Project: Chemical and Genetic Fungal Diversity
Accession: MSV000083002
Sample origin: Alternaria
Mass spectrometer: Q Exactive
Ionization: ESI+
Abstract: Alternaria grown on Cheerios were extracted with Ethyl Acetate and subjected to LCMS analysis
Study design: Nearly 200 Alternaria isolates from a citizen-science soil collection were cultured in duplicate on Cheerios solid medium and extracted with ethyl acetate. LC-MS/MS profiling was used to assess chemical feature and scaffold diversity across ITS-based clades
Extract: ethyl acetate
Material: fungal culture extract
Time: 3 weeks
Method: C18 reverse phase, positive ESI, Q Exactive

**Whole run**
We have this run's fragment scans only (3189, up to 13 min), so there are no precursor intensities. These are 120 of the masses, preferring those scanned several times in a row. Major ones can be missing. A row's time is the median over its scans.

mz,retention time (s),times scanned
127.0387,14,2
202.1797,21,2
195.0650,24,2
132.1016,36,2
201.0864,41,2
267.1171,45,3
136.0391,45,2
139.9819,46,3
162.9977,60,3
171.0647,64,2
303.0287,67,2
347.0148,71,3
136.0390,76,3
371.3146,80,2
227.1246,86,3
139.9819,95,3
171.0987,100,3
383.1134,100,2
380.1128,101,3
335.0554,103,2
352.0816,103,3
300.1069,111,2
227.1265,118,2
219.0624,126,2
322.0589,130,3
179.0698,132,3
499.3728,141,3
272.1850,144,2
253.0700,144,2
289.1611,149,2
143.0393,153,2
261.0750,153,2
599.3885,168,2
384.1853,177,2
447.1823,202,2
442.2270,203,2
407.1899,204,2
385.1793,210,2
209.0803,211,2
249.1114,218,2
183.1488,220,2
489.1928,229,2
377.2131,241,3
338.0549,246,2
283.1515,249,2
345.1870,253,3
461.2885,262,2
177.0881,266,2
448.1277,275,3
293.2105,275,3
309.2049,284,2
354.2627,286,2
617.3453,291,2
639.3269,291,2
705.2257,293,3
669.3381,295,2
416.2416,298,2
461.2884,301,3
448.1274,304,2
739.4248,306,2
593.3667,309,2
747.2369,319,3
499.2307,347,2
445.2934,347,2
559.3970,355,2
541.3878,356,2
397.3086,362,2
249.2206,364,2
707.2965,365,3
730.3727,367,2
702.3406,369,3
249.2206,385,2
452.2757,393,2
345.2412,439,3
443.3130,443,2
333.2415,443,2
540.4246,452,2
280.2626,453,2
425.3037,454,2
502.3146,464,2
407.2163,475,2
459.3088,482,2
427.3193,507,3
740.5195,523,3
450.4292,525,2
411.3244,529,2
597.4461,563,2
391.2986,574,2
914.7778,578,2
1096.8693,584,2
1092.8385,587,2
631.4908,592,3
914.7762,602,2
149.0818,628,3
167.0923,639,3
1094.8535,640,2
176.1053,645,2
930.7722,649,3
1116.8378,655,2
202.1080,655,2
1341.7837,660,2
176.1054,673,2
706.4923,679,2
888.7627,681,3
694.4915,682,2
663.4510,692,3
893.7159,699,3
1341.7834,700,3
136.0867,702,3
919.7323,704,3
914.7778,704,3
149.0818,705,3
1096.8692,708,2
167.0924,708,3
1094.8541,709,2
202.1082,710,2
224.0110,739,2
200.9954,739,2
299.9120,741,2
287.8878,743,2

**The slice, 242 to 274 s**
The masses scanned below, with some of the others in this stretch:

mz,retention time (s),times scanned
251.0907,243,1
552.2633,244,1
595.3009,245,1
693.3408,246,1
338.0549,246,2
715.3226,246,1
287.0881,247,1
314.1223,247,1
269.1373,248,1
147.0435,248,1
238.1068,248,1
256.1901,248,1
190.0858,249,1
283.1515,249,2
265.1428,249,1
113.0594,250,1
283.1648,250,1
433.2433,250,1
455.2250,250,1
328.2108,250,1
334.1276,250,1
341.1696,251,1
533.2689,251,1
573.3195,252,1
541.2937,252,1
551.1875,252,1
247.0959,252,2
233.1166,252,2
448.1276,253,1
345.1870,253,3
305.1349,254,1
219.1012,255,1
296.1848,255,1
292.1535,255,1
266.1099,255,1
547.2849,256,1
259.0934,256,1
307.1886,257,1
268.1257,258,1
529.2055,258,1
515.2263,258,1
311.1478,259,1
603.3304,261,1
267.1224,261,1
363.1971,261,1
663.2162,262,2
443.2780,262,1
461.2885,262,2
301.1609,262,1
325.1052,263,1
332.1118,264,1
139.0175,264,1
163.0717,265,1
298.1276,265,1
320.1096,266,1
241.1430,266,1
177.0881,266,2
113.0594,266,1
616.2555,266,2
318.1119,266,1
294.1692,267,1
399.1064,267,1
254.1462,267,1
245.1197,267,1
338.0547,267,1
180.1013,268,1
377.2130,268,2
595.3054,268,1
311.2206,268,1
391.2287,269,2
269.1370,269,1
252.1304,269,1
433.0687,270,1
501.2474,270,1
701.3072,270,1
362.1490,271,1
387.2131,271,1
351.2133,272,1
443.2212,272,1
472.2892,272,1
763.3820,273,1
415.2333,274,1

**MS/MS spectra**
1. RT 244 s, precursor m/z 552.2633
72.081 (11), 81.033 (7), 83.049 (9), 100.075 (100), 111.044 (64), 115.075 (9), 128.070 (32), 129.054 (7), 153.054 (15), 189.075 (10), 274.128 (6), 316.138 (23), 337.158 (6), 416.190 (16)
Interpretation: The ion is C24H42NO13+. Class: Carboxylic acids and derivatives.
Peak assignments:
72.081 C4H10N+
81.033 C5H5O+
83.049 C5H7O+
100.075 C5H10NO+
111.044 C6H7O2+
115.075 C6H11O2+
128.070 C6H10NO2+
129.054 C6H9O3+
153.054 C8H9O3+
189.075 C8H13O5+
274.128 C12H20NO6+
316.138 C14H22NO7+
416.190 C19H30NO9+

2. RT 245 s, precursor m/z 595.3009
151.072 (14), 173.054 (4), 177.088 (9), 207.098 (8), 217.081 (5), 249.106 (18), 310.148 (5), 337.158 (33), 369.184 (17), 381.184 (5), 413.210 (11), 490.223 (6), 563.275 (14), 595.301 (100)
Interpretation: Best ion formula, uncertain: C36H44NaO6+. This ion alone may not settle the call.
Peak assignments:
151.072 C7H12NaO2+
177.088 C9H14NaO2+
207.098 C10H16NaO3+
337.158 C25H21O+
369.184 C26H25O2+
381.184 C27H25O2+
413.210 C28H29O3+
563.275 C35H40NaO5+ (CH4O lost)
595.301 precursor

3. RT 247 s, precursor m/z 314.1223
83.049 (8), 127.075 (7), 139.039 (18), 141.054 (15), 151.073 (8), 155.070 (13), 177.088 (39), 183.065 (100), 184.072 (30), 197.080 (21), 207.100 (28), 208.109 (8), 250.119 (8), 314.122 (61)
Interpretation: Low-mass fragments fit 155.070 C8H11O3+, 141.054 C7H9O3+, 139.039 C7H7O3+, 127.075 C7H11O2+, 83.049 C5H7O+.

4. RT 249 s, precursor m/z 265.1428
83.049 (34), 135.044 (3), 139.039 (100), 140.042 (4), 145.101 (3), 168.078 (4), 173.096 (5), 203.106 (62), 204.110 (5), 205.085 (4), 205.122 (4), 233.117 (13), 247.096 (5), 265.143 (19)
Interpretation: Best ion formula, uncertain: C15H21O4+. This ion alone may not settle the call.
Peak assignments:
83.049 C5H7O+
139.039 C7H7O3+
173.096 C12H13O+ (C3H8O3 lost)
203.106 C13H15O2+ (C2H6O2 lost)
233.117 C14H17O3+ (CH4O lost)
265.143 precursor

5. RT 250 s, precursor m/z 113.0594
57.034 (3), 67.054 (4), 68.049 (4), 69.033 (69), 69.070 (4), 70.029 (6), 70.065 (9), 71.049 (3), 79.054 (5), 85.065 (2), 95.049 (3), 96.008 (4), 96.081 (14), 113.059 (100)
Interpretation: Low-mass fragments fit 79.054 C6H7+, 70.029 C3H4NO+, 69.070 C5H9+, 69.033 C4H5O+, 68.049 C4H6N+, 67.054 C5H7+.

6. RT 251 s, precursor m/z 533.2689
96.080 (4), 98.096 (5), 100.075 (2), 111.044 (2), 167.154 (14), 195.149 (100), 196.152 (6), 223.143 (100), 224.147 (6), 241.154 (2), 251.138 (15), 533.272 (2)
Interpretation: Candidate ion formulas, none certain: C24H41N2O11+, score 0.69. If C24H41N2O11+: assigned product ions: 251.138 C13H19N2O3+, 223.143 C12H19N2O2+, 195.149 C11H19N2O+, 167.154 C10H19N2+, 98.096 C6H12N+, 96.080 C6H10N+.

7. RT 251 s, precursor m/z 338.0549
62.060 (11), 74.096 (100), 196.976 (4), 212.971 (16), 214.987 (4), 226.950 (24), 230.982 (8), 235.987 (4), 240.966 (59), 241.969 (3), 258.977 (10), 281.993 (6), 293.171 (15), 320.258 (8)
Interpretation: Reads as inorganic or metal-containing ion. This scan alone may not settle the call.

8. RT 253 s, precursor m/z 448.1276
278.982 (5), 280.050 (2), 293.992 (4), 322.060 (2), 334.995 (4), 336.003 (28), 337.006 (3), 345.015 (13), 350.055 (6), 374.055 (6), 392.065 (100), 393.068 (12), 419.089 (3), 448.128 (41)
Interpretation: Reads as metal adduct ion.

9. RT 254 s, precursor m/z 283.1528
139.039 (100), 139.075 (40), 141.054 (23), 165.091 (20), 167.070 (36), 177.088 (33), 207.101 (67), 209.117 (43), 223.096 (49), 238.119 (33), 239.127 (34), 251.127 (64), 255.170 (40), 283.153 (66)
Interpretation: C15H23O5+; most likely C15H22O5 as [M+H]+. No structure assigned.
Peak assignments:
139.039 C7H7O3+
139.075 C8H11O2+
141.054 C7H9O3+
165.091 C10H13O2+
167.070 C9H11O3+
207.101 C12H15O3+ (C3H8O2 lost)
209.117 C12H17O3+ (C3H6O2 lost)
223.096 C12H15O4+ (C3H8O lost)
238.119 C13H18O4+•
239.127 C13H19O4+ (C2H4O lost)
251.127 C14H19O4+ (CH4O lost)
283.153 precursor

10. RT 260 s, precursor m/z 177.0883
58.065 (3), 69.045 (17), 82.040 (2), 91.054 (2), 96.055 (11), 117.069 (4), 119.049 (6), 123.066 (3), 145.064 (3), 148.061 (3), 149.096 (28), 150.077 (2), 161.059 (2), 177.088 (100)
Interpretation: Best ion formula, uncertain: C7H9N6+.

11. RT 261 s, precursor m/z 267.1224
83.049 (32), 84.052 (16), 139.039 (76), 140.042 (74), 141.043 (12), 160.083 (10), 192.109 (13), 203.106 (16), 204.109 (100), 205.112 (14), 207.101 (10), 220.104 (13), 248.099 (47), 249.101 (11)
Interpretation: Best ion formula, uncertain: C14H19O5+. This scan alone may not settle the call. Some main peaks are unassigned, so the spectrum may be mixed.

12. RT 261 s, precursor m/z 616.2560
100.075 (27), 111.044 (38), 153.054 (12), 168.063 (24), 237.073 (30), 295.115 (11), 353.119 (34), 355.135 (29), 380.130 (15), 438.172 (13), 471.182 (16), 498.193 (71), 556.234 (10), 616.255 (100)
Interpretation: C26H43NNaO14+; most likely C26H43NO14 as [M+Na]+. No structure assigned. This ion alone may not settle the call.
Peak assignments:
100.075 C5H10NO+
111.044 C6H7O2+
153.054 C8H9O3+
168.063 C6H11NNaO3+
237.073 C10H14NaO5+
295.115 C13H20NaO6+
353.119 C15H22NaO8+
355.135 C15H24NaO8+
380.130 C16H23NNaO8+
438.172 C19H29NNaO9+
471.182 C20H32NaO11+
498.193 C21H33NNaO11+
556.234 C24H39NNaO12+ (C2H4O2 lost)
616.255 precursor

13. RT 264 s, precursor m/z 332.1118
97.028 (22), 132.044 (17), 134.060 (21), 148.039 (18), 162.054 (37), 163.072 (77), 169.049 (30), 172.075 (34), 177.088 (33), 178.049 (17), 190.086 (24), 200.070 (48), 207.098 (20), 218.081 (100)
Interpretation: C17H18NO6+; most likely C17H17NO6 as [M+H]+. No structure assigned.
Peak assignments:
97.028 C5H5O2+
132.044 C8H6NO+
134.060 C8H8NO+
148.039 C8H6NO2+
162.054 C9H8NO2+
169.049 C8H9O4+
172.075 C11H10NO+
178.049 C9H8NO3+
190.086 C11H12NO2+
200.070 C12H10NO2+
218.081 C12H12NO3+

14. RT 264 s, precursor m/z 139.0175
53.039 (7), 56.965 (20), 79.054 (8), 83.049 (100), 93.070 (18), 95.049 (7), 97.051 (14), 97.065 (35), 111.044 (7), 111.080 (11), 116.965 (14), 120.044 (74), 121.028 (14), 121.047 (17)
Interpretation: Probably not a sample metabolite as such: calcium adduct ion, CaC4H7N2O+. This scan alone may not settle the call.

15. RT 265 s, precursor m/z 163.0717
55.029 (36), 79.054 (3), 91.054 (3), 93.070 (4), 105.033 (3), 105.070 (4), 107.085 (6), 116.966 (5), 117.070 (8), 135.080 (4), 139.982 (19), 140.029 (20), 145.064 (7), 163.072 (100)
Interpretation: Low-mass fragments fit 107.085 C8H11+, 93.070 C7H9+, 79.054 C6H7+, 55.029 C2H3N2+.

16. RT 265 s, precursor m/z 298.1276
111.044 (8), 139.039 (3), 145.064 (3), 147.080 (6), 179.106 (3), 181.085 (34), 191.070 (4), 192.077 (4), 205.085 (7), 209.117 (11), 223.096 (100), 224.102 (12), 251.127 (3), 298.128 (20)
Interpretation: Best ion formula, uncertain: C14H20NO6+.
Peak assignments:
111.044 C6H7O2+
147.080 C10H11O+
181.085 C10H13O3+
205.085 C12H13O3+ (C2H7NO3 lost)
209.117 C12H17O3+ (C2H3NO3 lost)
223.096 C12H15O4+ (C2H5NO2 lost)
298.128 precursor

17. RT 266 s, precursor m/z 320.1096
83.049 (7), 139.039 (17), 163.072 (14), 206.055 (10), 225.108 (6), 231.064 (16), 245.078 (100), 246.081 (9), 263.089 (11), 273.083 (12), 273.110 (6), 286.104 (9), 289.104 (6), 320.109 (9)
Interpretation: C14H19NNaO6+; most likely C14H19NO6 as [M+Na]+. No structure assigned.
Candidates for C14H19NO6 [M+Na]+, with the chance of each:
CCC12OC1CC1C(C(=O)OC)=COC(OC(=O)NC)C12 (5%)
CCOC(=O)C1=COC(OC(=O)NC)C2C1CC1OC12C (3%)
CNC(=O)OC1OC=C(C(=O)OC)C2CC=C(COC)C12 (3%)
C=C1CC(C(=O)OC)(C(=O)OC)C2CCCCC12[N+](=O)[O-] (3%)
not listed (86%)
Peak assignments:
83.049 C5H7O+
139.039 C7H7O3+
163.072 C8H12NaO2+
206.055 C9H11NaO4+•
231.064 C13H11O4+
245.078 C12H14NaO4+ (C2H5NO2 lost)
263.089 C12H16NaO5+ (C2H3NO lost)
320.109 precursor

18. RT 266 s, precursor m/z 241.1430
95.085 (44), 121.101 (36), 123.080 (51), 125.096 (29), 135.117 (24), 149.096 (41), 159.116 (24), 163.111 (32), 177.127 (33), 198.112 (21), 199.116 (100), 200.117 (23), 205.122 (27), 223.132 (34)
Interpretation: C13H21O4+; most likely C13H20O4 as [M+H]+. No structure assigned.
Peak assignments:
95.085 C7H11+
121.101 C9H13+
123.080 C8H11O+
125.096 C8H13O+
135.117 C10H15+
149.096 C10H13O+ (C3H8O3 lost)
159.116 C12H15+
163.111 C11H15O+ (C2H6O3 lost)
177.127 C12H17O+ (CH2O2 + H2O lost)
205.122 C13H17O2+ (2 H2O lost)
223.132 C13H19O3+ (H2O lost)

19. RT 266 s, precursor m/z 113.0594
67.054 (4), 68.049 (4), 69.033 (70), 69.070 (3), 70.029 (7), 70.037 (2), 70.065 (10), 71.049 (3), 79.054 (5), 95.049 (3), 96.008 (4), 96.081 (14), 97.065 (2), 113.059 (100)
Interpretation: Low-mass fragments fit 79.054 C6H7+, 70.029 C3H4NO+, 69.033 C4H5O+, 68.049 C4H6N+, 67.054 C5H7+.

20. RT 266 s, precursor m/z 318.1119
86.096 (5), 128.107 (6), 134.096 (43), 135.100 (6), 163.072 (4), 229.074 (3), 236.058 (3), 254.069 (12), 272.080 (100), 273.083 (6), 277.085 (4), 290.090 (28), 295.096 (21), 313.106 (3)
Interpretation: Low-mass fragments fit 134.096 C9H12N+, 128.107 C7H14NO+.

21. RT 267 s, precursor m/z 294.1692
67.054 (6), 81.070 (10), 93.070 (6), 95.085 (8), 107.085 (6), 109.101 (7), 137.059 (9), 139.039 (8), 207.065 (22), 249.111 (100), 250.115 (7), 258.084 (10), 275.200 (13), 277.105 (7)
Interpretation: Best ion formula, uncertain: C16H24NO4+.
Peak assignments:
67.054 C5H7+
81.070 C6H9+
93.070 C7H9+
95.085 C7H11+
107.085 C8H11+
109.101 C8H13+
137.059 C8H9O2+
139.039 C7H7O3+
207.065 C11H11O4+ (C5H13N lost)
249.111 C14H17O4+ (C2H7N lost)

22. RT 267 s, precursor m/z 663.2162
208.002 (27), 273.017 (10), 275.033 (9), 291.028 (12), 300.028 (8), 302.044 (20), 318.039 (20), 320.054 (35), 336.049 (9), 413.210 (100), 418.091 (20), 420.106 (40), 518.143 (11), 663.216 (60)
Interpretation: Candidate ion formulas, none certain: C34H35N2O12+, score 0.15.

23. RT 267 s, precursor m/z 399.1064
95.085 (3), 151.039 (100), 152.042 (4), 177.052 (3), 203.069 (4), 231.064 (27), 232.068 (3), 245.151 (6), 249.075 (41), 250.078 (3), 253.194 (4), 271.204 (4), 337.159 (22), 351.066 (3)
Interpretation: [M+H]+ of C21H18O8; a weak lead is Mitorubrinol, Cc1cc(O)cc(O)c1C(=O)OC1(C)C(=O)C=C2C=C(C=CCO)OC=C2C1=O or something close to it.
Candidates, with the chance of each:
Mitorubrinol, Cc1cc(O)cc(O)c1C(=O)OC1(C)C(=O)C=C2C=C(C=CCO)OC=C2C1=O as [M+H]+ (40%)
Montagnuphilone A, Cc1cc(O)cc(O)c1C(=O)OC1CC2=C(COC(C=CC(=O)O)=C2)C(=O)C1(C)O as [M+H-H2O]+ (4%)
not listed (56%)
Peak assignments:
151.039 C8H7O3+
231.064 C13H11O4+
249.075 C13H13O5+

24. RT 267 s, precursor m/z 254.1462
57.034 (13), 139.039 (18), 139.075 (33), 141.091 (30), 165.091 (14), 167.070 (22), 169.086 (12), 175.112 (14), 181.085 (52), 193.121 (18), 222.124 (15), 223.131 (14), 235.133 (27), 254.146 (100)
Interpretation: Best ion formula, uncertain: C14H21O4+. The selected precursor is its M+1 isotope peak.

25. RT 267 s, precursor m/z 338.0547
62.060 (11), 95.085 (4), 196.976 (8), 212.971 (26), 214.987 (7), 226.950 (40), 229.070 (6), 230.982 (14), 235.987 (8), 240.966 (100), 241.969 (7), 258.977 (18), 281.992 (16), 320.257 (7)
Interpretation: Reads as inorganic or metal-containing ion.

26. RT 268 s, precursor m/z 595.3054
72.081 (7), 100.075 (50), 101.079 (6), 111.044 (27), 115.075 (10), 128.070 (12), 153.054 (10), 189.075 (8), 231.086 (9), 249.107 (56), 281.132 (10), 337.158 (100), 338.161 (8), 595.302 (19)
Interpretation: Low-mass fragments fit 153.054 C8H9O3+, 128.070 C6H10NO2+, 115.075 C6H11O2+, 111.044 C6H7O2+, 100.075 C5H10NO+, 72.081 C4H10N+. Candidate ion formulas, none certain: C26H47N2O13+, score 0.29.

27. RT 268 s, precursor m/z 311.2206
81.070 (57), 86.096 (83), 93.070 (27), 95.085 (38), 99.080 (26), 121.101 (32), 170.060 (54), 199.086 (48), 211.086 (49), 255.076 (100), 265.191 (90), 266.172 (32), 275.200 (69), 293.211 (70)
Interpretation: Losses from the precursor: H2O to 293.211, 2 H2O to 275.200. Low-mass fragments fit 121.101 C9H13+, 99.080 C6H11O+, 95.085 C7H11+, 93.070 C7H9+, 86.096 C5H12N+, 81.070 C6H9+.

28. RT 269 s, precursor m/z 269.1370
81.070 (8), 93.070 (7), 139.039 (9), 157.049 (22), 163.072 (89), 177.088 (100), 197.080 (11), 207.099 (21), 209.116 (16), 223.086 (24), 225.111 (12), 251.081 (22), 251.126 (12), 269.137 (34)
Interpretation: The ion is C14H21O5+. This scan alone may not settle the call. Some main peaks are unassigned, so the spectrum may be mixed.

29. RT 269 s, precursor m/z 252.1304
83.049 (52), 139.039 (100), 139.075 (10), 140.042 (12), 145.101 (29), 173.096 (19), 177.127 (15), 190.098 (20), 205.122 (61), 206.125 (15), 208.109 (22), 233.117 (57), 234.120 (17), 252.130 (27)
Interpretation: C14H19O4+; most likely C14H18O4 as [M+H]+. No structure assigned. The selected precursor is its M+1 isotope peak.

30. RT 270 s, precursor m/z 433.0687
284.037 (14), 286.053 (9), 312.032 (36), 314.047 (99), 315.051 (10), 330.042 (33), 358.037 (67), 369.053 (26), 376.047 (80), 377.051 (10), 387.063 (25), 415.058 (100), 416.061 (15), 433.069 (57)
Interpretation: Probably not a sample metabolite as such: iron adduct ion, FeC18H21N2O7+.

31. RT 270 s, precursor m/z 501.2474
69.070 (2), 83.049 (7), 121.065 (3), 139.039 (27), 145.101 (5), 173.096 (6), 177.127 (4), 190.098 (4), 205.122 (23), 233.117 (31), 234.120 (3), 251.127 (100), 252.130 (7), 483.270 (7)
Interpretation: Best ion formula, uncertain: C28H37O8+.
Peak assignments:
83.049 C5H7O+
139.039 C7H7O3+
145.101 C11H13+
173.096 C12H13O+
177.127 C12H17O+
205.122 C13H17O2+
233.117 C14H17O3+
251.127 C14H19O4+

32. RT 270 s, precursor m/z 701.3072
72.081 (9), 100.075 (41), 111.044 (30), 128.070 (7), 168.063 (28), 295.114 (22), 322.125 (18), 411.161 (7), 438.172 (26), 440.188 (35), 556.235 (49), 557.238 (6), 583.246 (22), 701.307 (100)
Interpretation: Low-mass fragments fit 128.070 C6H10NO2+, 111.044 C6H7O2+, 100.075 C5H10NO+, 72.081 C4H10N+.

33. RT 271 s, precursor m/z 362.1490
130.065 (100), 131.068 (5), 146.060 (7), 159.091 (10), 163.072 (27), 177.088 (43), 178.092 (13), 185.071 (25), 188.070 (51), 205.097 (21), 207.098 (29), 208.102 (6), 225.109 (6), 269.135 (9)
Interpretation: [M+H]+ of C21H19N3O3, probably Indole-3-acetyl-L-tryptophan, O=C(Cc1c[nH]c2ccccc12)NC(Cc1c[nH]c2ccccc12)C(=O)O. Class: Carboxylic acids and derivatives.
Candidates for C21H19N3O3 [M+H]+, with the chance of each:
Indole-3-acetyl-L-tryptophan, O=C(Cc1c[nH]c2ccccc12)NC(Cc1c[nH]c2ccccc12)C(=O)O (78%)
not listed (22%)
Peak assignments:
130.065 C9H8N+ indolylmethyl (quinolinium)
146.060 C9H8NO+
159.091 C10H11N2+ tryptophan immonium
185.071 C11H9N2O+
188.070 C11H10NO2+ (*C(Cc1c[nH]c2ccccc12)C(=O)O)
205.097 C11H13N2O2+ (*NC(Cc1c[nH]c2ccccc12)C(=O)O)

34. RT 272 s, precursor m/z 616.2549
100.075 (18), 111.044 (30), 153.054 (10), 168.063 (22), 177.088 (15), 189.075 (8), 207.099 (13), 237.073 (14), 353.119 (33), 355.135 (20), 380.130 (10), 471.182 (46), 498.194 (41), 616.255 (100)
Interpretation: Low-mass fragments fit 153.054 C8H9O3+, 111.044 C6H7O2+, 100.075 C5H10NO+. Candidate ion formulas, none certain: C26H43NNaO14+, score 0.08.

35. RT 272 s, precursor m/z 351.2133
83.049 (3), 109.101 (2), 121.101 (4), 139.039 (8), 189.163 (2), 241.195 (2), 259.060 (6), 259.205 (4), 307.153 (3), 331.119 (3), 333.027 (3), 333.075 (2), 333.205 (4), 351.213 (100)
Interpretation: C18H32NaO5+; most likely C18H32O5 as [M+Na]+. No structure assigned. This scan alone may not settle the call.
Peak assignments:
83.049 C5H7O+
109.101 C8H13+
121.101 C9H13+
139.039 C7H7O3+
189.163 C14H21+
259.205 C18H27O+
351.213 precursor

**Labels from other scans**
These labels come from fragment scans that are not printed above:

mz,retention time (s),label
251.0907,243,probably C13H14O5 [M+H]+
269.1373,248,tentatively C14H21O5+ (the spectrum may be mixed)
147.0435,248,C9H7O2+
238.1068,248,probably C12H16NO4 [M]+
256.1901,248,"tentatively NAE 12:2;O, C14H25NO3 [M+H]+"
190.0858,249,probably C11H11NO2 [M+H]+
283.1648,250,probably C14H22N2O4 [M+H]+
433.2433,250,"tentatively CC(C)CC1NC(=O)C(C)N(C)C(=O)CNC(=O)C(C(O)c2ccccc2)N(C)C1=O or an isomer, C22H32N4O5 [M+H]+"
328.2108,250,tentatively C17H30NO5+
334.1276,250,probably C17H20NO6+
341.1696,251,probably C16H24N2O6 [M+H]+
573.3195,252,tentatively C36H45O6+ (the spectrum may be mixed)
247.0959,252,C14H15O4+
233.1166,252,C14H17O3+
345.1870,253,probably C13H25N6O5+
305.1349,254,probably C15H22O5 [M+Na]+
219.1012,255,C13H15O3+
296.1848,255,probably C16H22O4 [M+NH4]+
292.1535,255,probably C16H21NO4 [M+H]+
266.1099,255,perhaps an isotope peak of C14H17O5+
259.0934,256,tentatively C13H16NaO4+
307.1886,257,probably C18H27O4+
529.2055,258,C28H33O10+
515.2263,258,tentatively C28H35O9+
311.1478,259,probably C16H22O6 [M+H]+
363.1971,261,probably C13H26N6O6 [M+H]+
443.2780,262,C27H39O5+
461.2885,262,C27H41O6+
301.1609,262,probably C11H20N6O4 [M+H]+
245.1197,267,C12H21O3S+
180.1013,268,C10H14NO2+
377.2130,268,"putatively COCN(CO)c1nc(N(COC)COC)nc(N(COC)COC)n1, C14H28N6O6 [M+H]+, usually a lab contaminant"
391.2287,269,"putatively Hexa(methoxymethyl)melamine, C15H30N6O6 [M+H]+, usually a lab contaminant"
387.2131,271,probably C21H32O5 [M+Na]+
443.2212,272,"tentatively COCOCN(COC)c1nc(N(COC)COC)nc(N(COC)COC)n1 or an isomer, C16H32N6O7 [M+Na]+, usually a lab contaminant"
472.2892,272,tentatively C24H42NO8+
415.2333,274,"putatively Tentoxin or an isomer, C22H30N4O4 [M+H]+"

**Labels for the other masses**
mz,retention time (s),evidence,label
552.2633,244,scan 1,C24H42NO13+
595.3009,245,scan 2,tentatively C36H44NaO6+
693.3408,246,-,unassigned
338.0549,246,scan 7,probably an inorganic or metal-containing ion
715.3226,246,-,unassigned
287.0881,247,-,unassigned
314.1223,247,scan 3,unassigned
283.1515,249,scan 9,probably C15H22O5 [M+H]+
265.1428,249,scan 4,tentatively C15H21O4+
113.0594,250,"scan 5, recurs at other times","unassigned (perhaps background, or a peak's tail)"
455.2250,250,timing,probably [M+Na]+ of the molecule that gives 433.2433 (C22H32N4O5)
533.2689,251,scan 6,unassigned
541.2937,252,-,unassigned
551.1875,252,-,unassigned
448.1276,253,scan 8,probably a metal adduct ion
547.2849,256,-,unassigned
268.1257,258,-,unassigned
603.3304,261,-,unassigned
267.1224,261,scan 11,tentatively C14H19O5+ (the spectrum may be mixed)
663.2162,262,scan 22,unassigned
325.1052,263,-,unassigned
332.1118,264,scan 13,probably C17H17NO6 [M+H]+
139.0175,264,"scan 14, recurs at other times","probably a calcium adduct ion (perhaps background, or a peak's tail)"
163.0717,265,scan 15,unassigned
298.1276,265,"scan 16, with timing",probably [M+H]+ of the molecule that gives 320.1096 (C14H19NO6)
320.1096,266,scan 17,probably C14H19NO6 [M+Na]+
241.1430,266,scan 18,probably C13H20O4 [M+H]+
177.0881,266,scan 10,tentatively C7H9N6+
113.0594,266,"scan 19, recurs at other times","unassigned (perhaps background, or a peak's tail)"
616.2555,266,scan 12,probably C26H43NO14 [M+Na]+
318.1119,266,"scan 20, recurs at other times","unassigned (perhaps background, or a peak's tail)"
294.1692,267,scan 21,tentatively C16H24NO4+
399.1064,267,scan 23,"tentatively Mitorubrinol or an isomer, C21H18O8 [M+H]+"
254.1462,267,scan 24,perhaps an isotope peak of C14H21O4+
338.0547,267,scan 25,probably an inorganic or metal-containing ion
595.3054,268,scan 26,unassigned
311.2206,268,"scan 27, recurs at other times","unassigned (perhaps background, or a peak's tail)"
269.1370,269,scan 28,probably C14H21O5+ (the spectrum may be mixed)
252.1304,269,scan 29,perhaps an isotope peak of C14H19O4+
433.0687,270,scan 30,probably an iron adduct ion
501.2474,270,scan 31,tentatively C28H37O8+
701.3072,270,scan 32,unassigned
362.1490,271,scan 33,"likely Indole-3-acetyl-L-tryptophan, C21H19N3O3 [M+H]+"
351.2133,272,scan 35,probably C18H32O5 [M+Na]+
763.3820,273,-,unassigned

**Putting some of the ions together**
- At 250 s, 2 masses probably come from one molecule, tentatively CC(C)CC1NC(=O)C(C)N(C)C(=O)CNC(=O)C(C(O)c2ccccc2)N(C)C1=O or an isomer (C22H32N4O5): 433.2433 [M+H]+ and 455.2250 [M+Na]+.
- At 266 s, 2 masses probably come from one molecule, C14H19NO6: 320.1096 [M+Na]+ and 298.1276 [M+H]+.